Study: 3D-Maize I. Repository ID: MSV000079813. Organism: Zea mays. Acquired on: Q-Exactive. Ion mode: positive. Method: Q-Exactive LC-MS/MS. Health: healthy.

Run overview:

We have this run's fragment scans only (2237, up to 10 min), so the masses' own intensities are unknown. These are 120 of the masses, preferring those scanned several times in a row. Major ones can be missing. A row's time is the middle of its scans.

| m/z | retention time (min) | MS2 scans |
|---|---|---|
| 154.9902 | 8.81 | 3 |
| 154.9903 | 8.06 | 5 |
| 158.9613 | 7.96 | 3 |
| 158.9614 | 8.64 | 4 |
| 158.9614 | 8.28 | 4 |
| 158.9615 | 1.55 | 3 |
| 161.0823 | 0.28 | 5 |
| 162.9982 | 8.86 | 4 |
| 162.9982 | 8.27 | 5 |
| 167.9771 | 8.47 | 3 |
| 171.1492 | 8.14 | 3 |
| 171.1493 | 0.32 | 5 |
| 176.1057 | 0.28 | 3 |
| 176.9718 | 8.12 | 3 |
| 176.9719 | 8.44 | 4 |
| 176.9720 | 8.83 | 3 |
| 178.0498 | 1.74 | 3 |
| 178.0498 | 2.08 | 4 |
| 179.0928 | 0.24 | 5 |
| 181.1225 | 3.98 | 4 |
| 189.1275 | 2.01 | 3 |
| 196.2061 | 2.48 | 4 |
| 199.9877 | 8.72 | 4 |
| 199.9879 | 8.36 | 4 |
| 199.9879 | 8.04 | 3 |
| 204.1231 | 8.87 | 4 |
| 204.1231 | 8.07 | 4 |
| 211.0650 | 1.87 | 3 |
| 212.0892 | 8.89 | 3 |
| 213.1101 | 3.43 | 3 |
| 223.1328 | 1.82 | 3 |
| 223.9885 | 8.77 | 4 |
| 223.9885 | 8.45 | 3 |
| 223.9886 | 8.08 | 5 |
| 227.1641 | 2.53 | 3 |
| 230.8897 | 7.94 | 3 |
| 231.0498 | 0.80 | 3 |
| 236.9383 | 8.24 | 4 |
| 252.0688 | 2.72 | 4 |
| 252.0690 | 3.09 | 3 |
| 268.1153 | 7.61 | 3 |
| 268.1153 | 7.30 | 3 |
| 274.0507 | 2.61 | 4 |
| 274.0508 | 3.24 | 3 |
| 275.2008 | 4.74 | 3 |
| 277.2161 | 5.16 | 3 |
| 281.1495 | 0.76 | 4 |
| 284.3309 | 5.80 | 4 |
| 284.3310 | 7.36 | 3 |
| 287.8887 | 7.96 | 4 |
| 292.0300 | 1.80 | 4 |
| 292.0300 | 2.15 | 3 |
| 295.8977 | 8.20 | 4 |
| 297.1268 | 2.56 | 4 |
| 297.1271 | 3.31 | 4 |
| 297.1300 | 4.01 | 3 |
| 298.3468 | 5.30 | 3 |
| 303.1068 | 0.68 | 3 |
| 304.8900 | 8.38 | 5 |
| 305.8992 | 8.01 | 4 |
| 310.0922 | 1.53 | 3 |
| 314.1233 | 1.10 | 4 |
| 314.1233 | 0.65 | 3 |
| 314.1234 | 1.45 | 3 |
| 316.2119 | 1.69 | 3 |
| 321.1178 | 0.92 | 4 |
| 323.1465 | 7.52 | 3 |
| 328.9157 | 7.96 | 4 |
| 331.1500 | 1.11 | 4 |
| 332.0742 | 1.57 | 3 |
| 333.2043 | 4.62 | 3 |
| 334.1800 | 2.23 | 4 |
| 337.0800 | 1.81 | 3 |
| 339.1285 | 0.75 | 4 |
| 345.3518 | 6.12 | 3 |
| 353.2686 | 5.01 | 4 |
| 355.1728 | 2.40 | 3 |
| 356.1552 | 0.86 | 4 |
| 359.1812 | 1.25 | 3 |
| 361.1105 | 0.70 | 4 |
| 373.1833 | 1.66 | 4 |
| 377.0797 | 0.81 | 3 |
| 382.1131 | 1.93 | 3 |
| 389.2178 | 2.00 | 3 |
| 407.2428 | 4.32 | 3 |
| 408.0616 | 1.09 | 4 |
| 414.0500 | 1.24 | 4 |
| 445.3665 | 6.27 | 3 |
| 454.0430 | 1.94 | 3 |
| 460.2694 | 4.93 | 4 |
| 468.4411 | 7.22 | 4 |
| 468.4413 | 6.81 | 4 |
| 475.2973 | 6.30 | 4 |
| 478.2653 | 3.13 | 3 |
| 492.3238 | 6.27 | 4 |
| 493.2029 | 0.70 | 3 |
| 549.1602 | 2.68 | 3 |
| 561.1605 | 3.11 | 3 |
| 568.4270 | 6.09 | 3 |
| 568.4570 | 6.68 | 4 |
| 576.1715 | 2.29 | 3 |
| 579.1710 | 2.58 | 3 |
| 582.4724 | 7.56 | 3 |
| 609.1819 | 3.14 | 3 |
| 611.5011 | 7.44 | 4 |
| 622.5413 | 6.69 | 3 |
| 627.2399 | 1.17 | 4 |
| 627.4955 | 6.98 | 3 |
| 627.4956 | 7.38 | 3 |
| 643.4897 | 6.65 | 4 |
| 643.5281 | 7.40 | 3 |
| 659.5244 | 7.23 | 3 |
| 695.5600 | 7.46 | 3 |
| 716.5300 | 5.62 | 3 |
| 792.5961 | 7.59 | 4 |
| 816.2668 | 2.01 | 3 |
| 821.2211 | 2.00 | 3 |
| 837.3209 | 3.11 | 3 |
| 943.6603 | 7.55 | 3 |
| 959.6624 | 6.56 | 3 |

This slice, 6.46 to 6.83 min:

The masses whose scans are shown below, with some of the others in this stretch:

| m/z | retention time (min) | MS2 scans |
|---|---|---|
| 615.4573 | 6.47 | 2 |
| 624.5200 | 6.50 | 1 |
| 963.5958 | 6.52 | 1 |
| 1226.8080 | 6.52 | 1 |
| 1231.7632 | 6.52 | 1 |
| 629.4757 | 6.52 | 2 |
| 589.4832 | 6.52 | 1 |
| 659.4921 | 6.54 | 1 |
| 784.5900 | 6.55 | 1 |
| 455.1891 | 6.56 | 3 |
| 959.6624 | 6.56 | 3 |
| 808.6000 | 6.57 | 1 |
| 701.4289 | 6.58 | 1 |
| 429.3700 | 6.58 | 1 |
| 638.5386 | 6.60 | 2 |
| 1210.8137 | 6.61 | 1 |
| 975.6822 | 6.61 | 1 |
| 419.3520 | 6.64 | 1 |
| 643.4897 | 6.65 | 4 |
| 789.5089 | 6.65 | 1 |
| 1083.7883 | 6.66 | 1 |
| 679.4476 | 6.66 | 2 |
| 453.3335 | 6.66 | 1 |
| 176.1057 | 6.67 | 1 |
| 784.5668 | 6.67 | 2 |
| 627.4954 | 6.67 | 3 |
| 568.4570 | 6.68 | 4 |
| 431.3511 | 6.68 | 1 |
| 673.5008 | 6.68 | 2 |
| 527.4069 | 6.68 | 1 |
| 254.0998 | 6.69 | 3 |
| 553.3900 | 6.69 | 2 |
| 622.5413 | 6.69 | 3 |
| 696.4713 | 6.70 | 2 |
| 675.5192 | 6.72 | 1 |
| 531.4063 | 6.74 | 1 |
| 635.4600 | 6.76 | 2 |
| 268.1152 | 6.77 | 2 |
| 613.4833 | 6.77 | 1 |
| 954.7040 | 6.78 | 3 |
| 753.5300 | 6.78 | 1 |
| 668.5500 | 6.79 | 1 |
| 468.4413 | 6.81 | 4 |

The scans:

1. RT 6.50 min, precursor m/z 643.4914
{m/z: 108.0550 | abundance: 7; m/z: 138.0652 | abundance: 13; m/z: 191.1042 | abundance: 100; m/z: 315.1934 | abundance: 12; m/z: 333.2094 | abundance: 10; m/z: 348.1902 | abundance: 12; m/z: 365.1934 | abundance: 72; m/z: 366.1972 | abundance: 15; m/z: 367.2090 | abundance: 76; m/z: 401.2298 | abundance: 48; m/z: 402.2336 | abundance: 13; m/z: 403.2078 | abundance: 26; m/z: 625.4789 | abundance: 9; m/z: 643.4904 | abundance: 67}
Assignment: Ranked ion formulas (unconfirmed): C35H67N2O8+ 0.28; C38H68NaO6+ 0.10. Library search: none.

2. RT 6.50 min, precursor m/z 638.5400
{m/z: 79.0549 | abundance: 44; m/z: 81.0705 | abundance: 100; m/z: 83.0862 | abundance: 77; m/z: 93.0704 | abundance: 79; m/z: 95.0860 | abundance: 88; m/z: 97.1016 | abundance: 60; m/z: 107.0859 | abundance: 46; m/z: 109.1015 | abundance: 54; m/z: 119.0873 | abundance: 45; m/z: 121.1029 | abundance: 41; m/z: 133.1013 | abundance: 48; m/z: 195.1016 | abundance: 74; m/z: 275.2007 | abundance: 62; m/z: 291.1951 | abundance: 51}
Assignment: Low-mass fragments fit 133.1013 C10H13+, 109.1015 C8H13+, 107.0859 C8H11+, 97.1016 C7H13+, 95.0860 C7H11+, 93.0704 C7H9+, 83.0862 C6H11+, 81.0705 C6H9+, 79.0549 C6H7+. No confident formula. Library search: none.

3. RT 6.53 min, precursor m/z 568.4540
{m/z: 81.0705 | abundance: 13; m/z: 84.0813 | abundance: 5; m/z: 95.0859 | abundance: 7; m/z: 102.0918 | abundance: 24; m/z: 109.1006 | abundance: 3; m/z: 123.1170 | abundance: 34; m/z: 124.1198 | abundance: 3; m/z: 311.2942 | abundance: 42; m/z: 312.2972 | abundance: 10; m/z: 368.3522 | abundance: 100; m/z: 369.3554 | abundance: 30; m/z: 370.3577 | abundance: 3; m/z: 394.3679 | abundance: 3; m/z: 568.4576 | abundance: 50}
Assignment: C33H62NO6+; most likely C33H61NO6 as [M+H]+. No structure assigned. Estimated probability 0.84.
Peak formulas, by exact mass: 81.0705: C6H9+; 84.0813: C5H10N+; 95.0859: C7H11+; 102.0918: C5H12NO+; 311.2942: C20H39O2+; 368.3522: C23H46NO2+; 568.4576: C33H62NO6+ precursor
Chance of each structure for C33H61NO6 [M+H]+: CCCCCCCCCCCCCCCCCC(=O)OCCN1C(C)(C)CC(OC(=O)CCC(=O)O)CC1(C)C (in silico): 0.21; something else: 0.79

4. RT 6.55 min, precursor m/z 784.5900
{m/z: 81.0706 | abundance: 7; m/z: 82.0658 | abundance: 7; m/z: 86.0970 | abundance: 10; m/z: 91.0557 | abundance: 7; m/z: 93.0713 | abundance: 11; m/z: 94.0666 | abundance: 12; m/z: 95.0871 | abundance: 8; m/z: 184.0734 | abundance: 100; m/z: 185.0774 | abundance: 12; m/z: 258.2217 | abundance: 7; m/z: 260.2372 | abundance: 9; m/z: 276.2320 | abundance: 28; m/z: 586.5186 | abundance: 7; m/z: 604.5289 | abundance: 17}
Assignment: Mass differences fit C6H12O6 to 604.5289. Low-mass fragments fit 86.0970 C5H12N+, 82.0658 C5H8N+, 81.0706 C6H9+. No confident formula. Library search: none.

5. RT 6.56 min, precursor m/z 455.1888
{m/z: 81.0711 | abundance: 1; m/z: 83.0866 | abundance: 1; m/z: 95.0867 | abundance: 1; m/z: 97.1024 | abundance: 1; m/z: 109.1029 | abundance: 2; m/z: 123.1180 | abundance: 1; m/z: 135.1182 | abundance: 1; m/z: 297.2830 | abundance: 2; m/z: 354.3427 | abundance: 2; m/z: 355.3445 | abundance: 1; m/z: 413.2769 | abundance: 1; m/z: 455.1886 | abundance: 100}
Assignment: Composition C20H32NaO10+; not identified further. This ion alone may not settle the call.

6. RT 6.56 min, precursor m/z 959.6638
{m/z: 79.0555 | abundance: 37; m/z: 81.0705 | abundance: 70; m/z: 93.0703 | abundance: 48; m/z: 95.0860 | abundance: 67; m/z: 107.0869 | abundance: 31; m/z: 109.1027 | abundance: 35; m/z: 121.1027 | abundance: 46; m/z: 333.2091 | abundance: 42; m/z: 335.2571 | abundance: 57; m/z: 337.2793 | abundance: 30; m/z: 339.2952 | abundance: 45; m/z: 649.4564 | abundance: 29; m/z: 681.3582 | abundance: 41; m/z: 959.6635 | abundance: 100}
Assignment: Low-mass fragments fit 95.0860 C7H11+, 93.0703 C7H9+, 81.0705 C6H9+. No confident formula. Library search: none.

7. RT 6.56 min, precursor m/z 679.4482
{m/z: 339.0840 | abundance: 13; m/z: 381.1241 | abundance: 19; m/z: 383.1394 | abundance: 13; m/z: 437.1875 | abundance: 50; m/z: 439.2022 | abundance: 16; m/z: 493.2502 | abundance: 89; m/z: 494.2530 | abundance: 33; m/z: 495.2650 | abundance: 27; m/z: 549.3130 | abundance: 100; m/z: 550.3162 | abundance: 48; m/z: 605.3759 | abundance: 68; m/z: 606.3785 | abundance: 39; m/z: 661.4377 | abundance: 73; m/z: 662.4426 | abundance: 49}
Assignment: C42H64O5P+; most likely C42H63O5P as [M+H]+. No structure assigned. Estimated probability 0.77. Class: Organic phosphoric acids and derivatives. A better scan would help confirm this.
Peak formulas, by exact mass: 381.1241: C22H22O4P+; 437.1875: C26H30O4P+; 439.2022: C26H32O4P+; 493.2502: C30H38O4P+ (C12H26O lost); 495.2650: C30H40O4P+ (C12H24O lost); 549.3130: C34H46O4P+ (C8H18O lost); 605.3759: C38H54O4P+ (C4H10O lost); 661.4377: C42H62O4P+ (H2O lost)

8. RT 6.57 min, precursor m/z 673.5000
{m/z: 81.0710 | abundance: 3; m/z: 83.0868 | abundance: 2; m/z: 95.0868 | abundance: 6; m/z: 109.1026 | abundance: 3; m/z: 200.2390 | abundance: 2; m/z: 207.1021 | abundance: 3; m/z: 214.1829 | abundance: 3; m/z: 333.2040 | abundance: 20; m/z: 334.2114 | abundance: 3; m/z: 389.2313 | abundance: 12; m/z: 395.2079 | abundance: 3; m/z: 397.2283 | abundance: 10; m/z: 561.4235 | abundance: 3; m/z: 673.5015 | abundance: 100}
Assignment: Best ion formula, uncertain: C39H70NaO7+. A better scan would help confirm this. Estimated probability 0.67.
Peak formulas, by exact mass: 81.0710: C6H9+; 83.0868: C6H11+; 95.0868: C7H11+; 207.1021: C12H15O3+; 333.2040: C18H30NaO4+; 389.2313: C21H34NaO5+; 673.5015: C39H70NaO7+ precursor

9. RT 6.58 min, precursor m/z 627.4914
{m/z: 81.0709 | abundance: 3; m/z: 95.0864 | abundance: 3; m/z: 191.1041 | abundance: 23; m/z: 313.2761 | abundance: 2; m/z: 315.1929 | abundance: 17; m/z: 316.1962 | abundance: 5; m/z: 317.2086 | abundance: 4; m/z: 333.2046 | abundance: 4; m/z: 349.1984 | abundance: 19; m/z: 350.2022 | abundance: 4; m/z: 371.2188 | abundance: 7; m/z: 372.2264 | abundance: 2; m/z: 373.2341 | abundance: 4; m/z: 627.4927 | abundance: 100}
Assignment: Low-mass fragments fit 95.0864 C7H11+, 81.0709 C6H9+. No confident formula. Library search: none.

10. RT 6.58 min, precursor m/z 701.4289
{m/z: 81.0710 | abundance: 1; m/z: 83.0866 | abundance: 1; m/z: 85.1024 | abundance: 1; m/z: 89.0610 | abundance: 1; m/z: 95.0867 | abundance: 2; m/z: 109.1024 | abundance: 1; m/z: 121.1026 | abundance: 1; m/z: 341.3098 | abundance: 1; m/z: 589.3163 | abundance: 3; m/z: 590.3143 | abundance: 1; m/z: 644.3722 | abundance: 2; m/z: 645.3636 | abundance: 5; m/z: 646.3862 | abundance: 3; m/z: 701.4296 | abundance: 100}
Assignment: Comes out with scan 7, and the two masses fit one molecule, C42H63O5P, as [M+H]+ there and [M+Na]+ here. Going by this scan only: Low-mass fragments fit 109.1024 C8H13+, 95.0867 C7H11+, 83.0866 C6H11+. No confident formula. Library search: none.

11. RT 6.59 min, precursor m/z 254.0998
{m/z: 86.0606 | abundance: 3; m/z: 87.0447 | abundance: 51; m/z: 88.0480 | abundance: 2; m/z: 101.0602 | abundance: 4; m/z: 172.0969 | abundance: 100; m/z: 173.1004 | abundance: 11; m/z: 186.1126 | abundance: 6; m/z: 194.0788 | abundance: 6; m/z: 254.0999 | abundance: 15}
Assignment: [M+Na]+ of C10H17NO5; best candidate, uncertain: 2-[acetyl(2-acetyloxyethyl)amino]ethyl acetate, CC(=O)OCCN(CCOC(C)=O)C(C)=O. Estimated probability 0.65. Class: Carboxylic acids and derivatives.
Peak formulas, by exact mass: 87.0447: C4H7O2+ (C6H10NNaO3 lost); 172.0969: C8H14NO3+ (C2H3NaO2 lost); 186.1126: C9H16NO3+ (CHNaO2 lost); 194.0788: C8H13NNaO3+ (C2H4O2 lost); 254.0999: C10H17NNaO5+ precursor
Chance of each structure for C10H17NO5 [M+Na]+: 2-[acetyl(2-acetyloxyethyl)amino]ethyl acetate, CC(=O)OCCN(CCOC(C)=O)C(C)=O: 0.65; something else: 0.35

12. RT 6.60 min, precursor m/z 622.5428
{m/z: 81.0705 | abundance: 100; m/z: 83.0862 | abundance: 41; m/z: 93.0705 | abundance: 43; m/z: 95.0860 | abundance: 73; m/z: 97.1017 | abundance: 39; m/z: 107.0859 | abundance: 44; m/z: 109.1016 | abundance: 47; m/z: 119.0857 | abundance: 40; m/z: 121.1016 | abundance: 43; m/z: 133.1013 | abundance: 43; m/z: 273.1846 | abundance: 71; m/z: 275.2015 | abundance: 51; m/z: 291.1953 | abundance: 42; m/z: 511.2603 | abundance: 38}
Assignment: Best ion formula, uncertain: C38H72NO5+. Estimated probability 0.84.
Peak formulas, by exact mass: 81.0705: C6H9+; 83.0862: C6H11+; 93.0705: C7H9+; 95.0860: C7H11+; 97.1017: C7H13+; 107.0859: C8H11+; 109.1016: C8H13+; 119.0857: C9H11+; 133.1013: C10H13+; 273.1846: C18H25O2+; 275.2015: C18H27O2+; 291.1953: C18H27O3+

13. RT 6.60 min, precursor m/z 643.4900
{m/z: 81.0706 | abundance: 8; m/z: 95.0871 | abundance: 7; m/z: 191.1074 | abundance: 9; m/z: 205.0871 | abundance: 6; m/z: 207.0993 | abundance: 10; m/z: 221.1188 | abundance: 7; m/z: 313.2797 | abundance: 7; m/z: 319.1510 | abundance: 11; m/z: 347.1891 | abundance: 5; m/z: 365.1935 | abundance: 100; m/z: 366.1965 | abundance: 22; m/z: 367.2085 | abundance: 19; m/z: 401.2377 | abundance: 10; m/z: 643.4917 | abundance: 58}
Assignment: Low-mass fragments fit 81.0706 C6H9+. Ranked ion formulas (unconfirmed): C35H67N2O8+ 0.22. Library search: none.

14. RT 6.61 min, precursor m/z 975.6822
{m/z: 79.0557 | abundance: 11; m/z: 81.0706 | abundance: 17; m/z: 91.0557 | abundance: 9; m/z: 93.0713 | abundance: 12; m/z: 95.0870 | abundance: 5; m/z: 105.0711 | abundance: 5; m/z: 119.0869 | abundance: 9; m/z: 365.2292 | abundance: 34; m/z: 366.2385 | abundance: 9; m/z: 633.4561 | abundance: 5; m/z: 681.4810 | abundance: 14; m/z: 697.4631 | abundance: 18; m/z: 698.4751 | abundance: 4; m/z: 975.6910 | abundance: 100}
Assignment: Low-mass fragments fit 81.0706 C6H9+. No confident formula. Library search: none.

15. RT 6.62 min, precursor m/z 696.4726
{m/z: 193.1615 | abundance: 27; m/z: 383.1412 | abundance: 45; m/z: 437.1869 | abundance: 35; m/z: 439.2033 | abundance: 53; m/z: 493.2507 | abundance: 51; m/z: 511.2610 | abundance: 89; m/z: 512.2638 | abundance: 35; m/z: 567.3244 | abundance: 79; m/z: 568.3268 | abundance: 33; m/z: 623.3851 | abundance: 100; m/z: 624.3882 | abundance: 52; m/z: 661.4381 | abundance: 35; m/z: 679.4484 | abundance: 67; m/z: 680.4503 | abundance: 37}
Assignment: Mass differences fit NH3 to 679.4484, H2O + NH3 to 661.4381. No confident formula. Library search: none.

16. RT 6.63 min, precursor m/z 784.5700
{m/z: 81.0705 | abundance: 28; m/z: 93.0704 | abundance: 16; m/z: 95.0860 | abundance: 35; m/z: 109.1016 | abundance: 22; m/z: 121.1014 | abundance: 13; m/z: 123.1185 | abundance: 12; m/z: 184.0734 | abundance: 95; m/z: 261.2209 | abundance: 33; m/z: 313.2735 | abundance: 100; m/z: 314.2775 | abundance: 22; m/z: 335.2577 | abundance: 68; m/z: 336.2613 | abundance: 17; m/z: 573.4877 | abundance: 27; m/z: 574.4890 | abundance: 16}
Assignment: Low-mass fragments fit 109.1016 C8H13+, 95.0860 C7H11+, 93.0704 C7H9+, 81.0705 C6H9+. No confident formula. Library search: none.

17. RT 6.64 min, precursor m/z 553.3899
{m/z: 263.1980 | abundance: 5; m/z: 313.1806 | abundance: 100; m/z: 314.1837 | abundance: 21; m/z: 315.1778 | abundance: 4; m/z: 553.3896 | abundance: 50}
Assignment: C30H58NaO5S+; most likely C30H58O5S as [M+Na]+. No structure assigned. Estimated probability 0.71.
Peak formulas, by exact mass: 263.1980: C15H28NaO2+; 313.1806: C15H30NaO3S+; 553.3896: C30H58NaO5S+ precursor
Chance of each structure for C30H58O5S [M+Na]+: Didodecyl 3,3'-sulphinylbispropionate, CCCCCCCCCCCCOC(=O)CC[S+]([O-])CCC(=O)OCCCCCCCCCCCC: 0.37; something else: 0.63

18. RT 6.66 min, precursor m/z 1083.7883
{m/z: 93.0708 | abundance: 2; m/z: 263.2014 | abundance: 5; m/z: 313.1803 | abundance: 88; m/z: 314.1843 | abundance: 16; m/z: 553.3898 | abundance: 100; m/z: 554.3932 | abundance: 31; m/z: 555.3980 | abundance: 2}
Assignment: Appears at about the same time as scan 17, and together they fit one molecule, C30H58O5S, as [M+Na]+ there and [2M+Na]+ here. That would make the ion C60H116NaO10S2+.

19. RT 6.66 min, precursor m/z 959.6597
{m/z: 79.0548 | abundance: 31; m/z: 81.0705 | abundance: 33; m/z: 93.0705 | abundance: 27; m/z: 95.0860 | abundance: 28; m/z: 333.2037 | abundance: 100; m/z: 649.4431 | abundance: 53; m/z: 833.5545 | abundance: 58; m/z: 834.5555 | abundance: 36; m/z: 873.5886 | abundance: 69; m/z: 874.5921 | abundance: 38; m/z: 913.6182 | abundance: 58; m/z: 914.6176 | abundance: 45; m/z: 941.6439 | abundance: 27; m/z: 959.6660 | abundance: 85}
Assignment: Mass differences fit C2H6O to 913.6182. Low-mass fragments fit 95.0860 C7H11+, 93.0705 C7H9+, 81.0705 C6H9+, 79.0548 C6H7+. No confident formula. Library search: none.

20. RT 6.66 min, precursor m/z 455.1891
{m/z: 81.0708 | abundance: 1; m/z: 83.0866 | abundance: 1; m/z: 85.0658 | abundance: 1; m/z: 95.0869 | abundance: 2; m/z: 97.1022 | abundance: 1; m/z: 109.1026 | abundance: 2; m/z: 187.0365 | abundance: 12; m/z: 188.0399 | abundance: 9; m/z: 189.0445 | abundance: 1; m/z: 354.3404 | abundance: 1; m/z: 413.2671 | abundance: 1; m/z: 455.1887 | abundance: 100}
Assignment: [M+Na]+ of C20H32O10; best candidate, uncertain: 1,4,7,14,17,20-hexaoxacyclohexacosane-8,13,21,26-tetrone, O=C1CCCCC(=O)OCCOCCOC(=O)CCCCC(=O)OCCOCCO1. This ion alone may not settle the call. Estimated probability 0.60.
Peak formulas, by exact mass: 81.0708: C6H9+; 83.0866: C6H11+; 85.0658: C5H9O+; 97.1022: C7H13+; 187.0365: C9H8NaO3+; 455.1887: C20H32NaO10+ precursor

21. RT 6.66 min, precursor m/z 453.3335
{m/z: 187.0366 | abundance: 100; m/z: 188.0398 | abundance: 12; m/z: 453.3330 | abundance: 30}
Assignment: Best ion formula, uncertain: C28H46NaO3+. Estimated probability 0.58.
Peak formulas, by exact mass: 187.0366: C9H8NaO3+; 453.3330: C28H46NaO3+ precursor
Chance of each structure for C28H46O3 [M+Na]+: Cc1c(O)cc2c(c1C=O)OC(C)(CCCC(C)CCCC(C)CCCC(C)C)CC2: 0.11; Cc1cc(O)c(C=O)c2c1OC(C)(CCCC(C)CCCC(C)CCCC(C)C)CC2: 0.10; CC(=O)c1c(O)ccc2c1OC(C)(CCCC(C)CCCC(C)CCCC(C)C)CC2: 0.06; CC(=O)c1cc2c(cc1O)OC(C)(CCCC(C)CCCC(C)CCCC(C)C)CC2: 0.04; something else: 0.69

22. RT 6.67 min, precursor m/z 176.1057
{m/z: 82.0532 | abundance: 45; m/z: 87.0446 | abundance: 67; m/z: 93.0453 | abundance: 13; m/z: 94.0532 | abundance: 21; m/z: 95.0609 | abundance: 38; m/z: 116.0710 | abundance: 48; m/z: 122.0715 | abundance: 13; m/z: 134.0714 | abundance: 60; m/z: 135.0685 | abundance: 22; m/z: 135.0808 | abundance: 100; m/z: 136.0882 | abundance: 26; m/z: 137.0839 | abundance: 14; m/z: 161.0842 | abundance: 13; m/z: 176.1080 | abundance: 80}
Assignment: Best ion formula, uncertain: C11H14NO+.

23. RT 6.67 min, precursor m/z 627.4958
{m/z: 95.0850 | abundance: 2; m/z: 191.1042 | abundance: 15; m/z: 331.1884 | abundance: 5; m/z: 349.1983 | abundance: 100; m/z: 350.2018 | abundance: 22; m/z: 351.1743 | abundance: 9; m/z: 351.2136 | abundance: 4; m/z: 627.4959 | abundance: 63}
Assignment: Best ion formula, uncertain: C38H68NaO5+.
Peak formulas, by exact mass: 191.1042: C10H16NaO2+; 331.1884: C18H28NaO4+; 349.1983: C18H30NaO5+; 351.2136: C18H32NaO5+; 627.4959: C38H68NaO5+ precursor

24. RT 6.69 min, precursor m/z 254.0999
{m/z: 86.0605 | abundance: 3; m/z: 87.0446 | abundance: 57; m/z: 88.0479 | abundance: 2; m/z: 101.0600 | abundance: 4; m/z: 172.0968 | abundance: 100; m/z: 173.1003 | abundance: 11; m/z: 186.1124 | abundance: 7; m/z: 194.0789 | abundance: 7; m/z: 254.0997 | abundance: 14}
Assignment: [M+Na]+ of C10H17NO5; best candidate, uncertain: 2-[acetyl(2-acetyloxyethyl)amino]ethyl acetate, CC(=O)OCCN(CCOC(C)=O)C(C)=O. Estimated probability 0.65. Class: Carboxylic acids and derivatives.
Peak formulas, by exact mass: 87.0446: C4H7O2+ (C6H10NNaO3 lost); 172.0968: C8H14NO3+ (C2H3NaO2 lost); 186.1124: C9H16NO3+ (CHNaO2 lost); 194.0789: C8H13NNaO3+ (C2H4O2 lost); 254.0997: C10H17NNaO5+ precursor
Chance of each structure for C10H17NO5 [M+Na]+: 2-[acetyl(2-acetyloxyethyl)amino]ethyl acetate, CC(=O)OCCN(CCOC(C)=O)C(C)=O: 0.65; something else: 0.35

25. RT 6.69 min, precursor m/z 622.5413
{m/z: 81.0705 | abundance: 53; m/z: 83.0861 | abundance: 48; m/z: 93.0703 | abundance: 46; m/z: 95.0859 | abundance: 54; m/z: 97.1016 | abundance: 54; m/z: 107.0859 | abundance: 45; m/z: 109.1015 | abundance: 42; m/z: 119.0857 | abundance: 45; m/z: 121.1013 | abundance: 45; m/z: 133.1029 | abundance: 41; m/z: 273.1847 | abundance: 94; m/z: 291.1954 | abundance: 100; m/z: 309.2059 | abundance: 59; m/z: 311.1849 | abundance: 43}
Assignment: Best ion formula, uncertain: C38H72NO5+. Estimated probability 0.84.
Peak formulas, by exact mass: 81.0705: C6H9+; 83.0861: C6H11+; 93.0703: C7H9+; 95.0859: C7H11+; 97.1016: C7H13+; 107.0859: C8H11+; 109.1015: C8H13+; 119.0857: C9H11+; 273.1847: C18H25O2+; 291.1954: C18H27O3+; 309.2059: C18H29O4+; 311.1849: C17H27O5+

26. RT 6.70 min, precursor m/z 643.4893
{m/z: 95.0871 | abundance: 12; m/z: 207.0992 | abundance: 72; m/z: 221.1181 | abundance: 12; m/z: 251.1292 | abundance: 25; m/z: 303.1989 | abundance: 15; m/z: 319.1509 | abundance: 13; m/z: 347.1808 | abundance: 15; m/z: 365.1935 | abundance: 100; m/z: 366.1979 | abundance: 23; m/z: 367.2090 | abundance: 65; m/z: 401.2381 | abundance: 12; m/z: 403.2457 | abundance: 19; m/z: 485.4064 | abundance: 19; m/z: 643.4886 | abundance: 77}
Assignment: Ranked ion formulas (unconfirmed): C35H67N2O8+ 0.25. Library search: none.

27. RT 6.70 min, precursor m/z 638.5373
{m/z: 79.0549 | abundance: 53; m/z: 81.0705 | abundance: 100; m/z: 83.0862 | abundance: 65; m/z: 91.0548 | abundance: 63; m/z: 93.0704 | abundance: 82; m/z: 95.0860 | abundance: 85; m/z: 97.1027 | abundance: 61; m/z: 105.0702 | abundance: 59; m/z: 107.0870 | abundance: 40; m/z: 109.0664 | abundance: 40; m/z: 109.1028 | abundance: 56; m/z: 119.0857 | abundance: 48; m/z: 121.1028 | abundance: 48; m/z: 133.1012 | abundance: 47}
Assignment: Low-mass fragments fit 133.1012 C10H13+, 119.0857 C9H11+, 105.0702 C8H9+, 95.0860 C7H11+, 93.0704 C7H9+, 91.0548 C7H7+, 83.0862 C6H11+, 81.0705 C6H9+, 79.0549 C6H7+. Commonly read as 91.0548 (benzyl or tropylium), though other structures fit. No confident formula. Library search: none.

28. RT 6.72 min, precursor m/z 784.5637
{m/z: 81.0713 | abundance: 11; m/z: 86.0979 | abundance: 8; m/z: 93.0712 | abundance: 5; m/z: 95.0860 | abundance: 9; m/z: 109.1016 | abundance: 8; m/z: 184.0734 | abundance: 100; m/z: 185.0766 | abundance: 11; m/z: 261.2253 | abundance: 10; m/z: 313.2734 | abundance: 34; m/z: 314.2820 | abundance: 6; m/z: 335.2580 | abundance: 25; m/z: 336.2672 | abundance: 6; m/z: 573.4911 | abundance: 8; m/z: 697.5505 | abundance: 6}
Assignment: Low-mass fragments fit 109.1016 C8H13+, 95.0860 C7H11+. No confident formula. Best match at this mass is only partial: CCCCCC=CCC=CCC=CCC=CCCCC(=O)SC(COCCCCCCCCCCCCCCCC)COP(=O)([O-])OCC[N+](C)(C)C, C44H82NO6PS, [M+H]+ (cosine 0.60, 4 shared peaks).

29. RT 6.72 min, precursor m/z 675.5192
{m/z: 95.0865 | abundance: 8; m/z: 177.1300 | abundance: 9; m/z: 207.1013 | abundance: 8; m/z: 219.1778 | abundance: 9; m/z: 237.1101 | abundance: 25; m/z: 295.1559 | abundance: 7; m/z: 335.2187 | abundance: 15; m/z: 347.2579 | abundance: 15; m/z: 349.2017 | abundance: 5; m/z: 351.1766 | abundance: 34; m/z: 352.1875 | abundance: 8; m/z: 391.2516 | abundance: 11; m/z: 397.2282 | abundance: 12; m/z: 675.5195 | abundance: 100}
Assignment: Best ion formula, uncertain: C39H72NaO7+. This ion alone may not settle the call. Estimated probability 0.68.
Peak formulas, by exact mass: 95.0865: C7H11+; 207.1013: C12H15O3+; 237.1101: C11H18NaO4+; 295.1559: C16H23O5+; 335.2187: C18H32NaO4+; 349.2017: C20H29O5+; 675.5195: C39H72NaO7+ precursor

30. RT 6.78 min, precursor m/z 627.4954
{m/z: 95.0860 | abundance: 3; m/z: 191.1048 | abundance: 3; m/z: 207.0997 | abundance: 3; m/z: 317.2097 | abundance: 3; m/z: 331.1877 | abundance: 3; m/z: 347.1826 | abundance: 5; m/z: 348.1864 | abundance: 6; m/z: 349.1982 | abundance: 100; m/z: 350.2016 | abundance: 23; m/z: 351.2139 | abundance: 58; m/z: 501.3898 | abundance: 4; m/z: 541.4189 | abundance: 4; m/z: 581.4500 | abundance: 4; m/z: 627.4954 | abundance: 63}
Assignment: Best ion formula, uncertain: C38H68NaO5+.
Peak formulas, by exact mass: 347.1826: C18H28NaO5+; 349.1982: C18H30NaO5+; 351.2139: C18H32NaO5+; 627.4954: C38H68NaO5+ precursor

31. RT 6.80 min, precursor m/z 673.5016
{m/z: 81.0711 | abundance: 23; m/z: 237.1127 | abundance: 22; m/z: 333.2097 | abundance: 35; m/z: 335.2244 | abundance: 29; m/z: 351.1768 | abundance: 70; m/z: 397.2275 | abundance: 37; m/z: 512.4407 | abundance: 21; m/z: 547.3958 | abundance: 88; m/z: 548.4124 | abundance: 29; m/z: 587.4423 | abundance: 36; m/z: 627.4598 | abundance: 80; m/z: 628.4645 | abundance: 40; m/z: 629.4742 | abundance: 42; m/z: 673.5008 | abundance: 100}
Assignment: Best ion formula, uncertain: C39H70NaO7+. A better scan would help confirm this. Estimated probability 0.71.
Peak formulas, by exact mass: 81.0711: C6H9+; 237.1127: C13H17O4+; 335.2244: C20H31O4+; 547.3958: C31H56NaO6+ (C8H14O lost); 627.4598: C37H64NaO6+ (C2H6O lost); 629.4742: C37H66NaO6+ (C2H4O lost); 673.5008: C39H70NaO7+ precursor

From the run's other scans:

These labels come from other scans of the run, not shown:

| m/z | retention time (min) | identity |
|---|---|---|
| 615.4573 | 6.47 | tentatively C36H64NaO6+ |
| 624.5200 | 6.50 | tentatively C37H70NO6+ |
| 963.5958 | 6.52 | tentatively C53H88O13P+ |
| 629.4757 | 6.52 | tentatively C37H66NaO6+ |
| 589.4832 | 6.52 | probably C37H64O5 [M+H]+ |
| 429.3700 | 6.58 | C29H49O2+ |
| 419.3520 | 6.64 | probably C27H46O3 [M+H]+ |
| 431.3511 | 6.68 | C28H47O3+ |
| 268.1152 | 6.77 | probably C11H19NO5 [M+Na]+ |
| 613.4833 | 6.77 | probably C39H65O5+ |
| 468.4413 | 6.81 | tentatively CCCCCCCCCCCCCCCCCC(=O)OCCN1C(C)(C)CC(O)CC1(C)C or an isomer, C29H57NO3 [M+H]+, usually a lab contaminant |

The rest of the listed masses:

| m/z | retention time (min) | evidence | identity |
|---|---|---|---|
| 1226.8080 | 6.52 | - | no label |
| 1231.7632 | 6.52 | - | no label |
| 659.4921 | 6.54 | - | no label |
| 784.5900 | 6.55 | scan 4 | no label |
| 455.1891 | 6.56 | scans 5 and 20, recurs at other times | tentatively 1,4,7,14,17,20-hexaoxacyclohexacosane-8,13,21,26-tetrone, C20H32O10 [M+Na]+, usually a lab contaminant (perhaps background, or a peak's tail) |
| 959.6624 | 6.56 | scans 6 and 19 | no label |
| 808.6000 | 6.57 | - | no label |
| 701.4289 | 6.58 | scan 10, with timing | probably [M+Na]+ of the molecule that gives 679.4476 (C42H63O5P) |
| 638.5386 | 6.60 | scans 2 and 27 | no label |
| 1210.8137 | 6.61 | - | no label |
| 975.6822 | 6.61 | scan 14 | no label |
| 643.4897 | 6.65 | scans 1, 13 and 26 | no label |
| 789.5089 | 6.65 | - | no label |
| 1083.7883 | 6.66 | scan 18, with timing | probably [2M+Na]+ of the molecule that gives 553.3900 (C30H58O5S) |
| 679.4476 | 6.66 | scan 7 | probably C42H63O5P [M+H]+ |
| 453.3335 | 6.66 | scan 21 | tentatively C28H46NaO3+ |
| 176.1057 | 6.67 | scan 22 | tentatively C11H14NO+ |
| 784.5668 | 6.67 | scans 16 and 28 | no label |
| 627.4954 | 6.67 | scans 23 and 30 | tentatively C38H68NaO5+ |
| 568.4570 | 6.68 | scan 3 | probably C33H61NO6 [M+H]+ |
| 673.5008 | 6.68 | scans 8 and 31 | tentatively C39H70NaO7+ |
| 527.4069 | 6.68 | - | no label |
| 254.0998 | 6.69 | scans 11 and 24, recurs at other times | tentatively 2-[acetyl(2-acetyloxyethyl)amino]ethyl acetate, C10H17NO5 [M+Na]+, usually a lab contaminant (perhaps background, or a peak's tail) |
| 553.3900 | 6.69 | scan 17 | probably C30H58O5S [M+Na]+ |
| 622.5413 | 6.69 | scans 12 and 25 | tentatively C38H72NO5+ |
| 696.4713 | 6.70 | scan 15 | no label |
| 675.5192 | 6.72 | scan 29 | tentatively C39H72NaO7+ |
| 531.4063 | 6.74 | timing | probably [M+H]+ of the molecule that gives 553.3900 (C30H58O5S) |
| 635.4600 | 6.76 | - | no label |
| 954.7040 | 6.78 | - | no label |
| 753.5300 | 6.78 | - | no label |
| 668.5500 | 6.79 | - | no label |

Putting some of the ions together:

- At 6.66 min, 2 masses probably come from one molecule, C42H63O5P: 679.4476 [M+H]+ and 701.4289 [M+Na]+.
- At 6.69 min, 3 masses probably come from one molecule, C30H58O5S: 553.3900 [M+Na]+, 531.4063 [M+H]+ and 1083.7883 [2M+Na]+.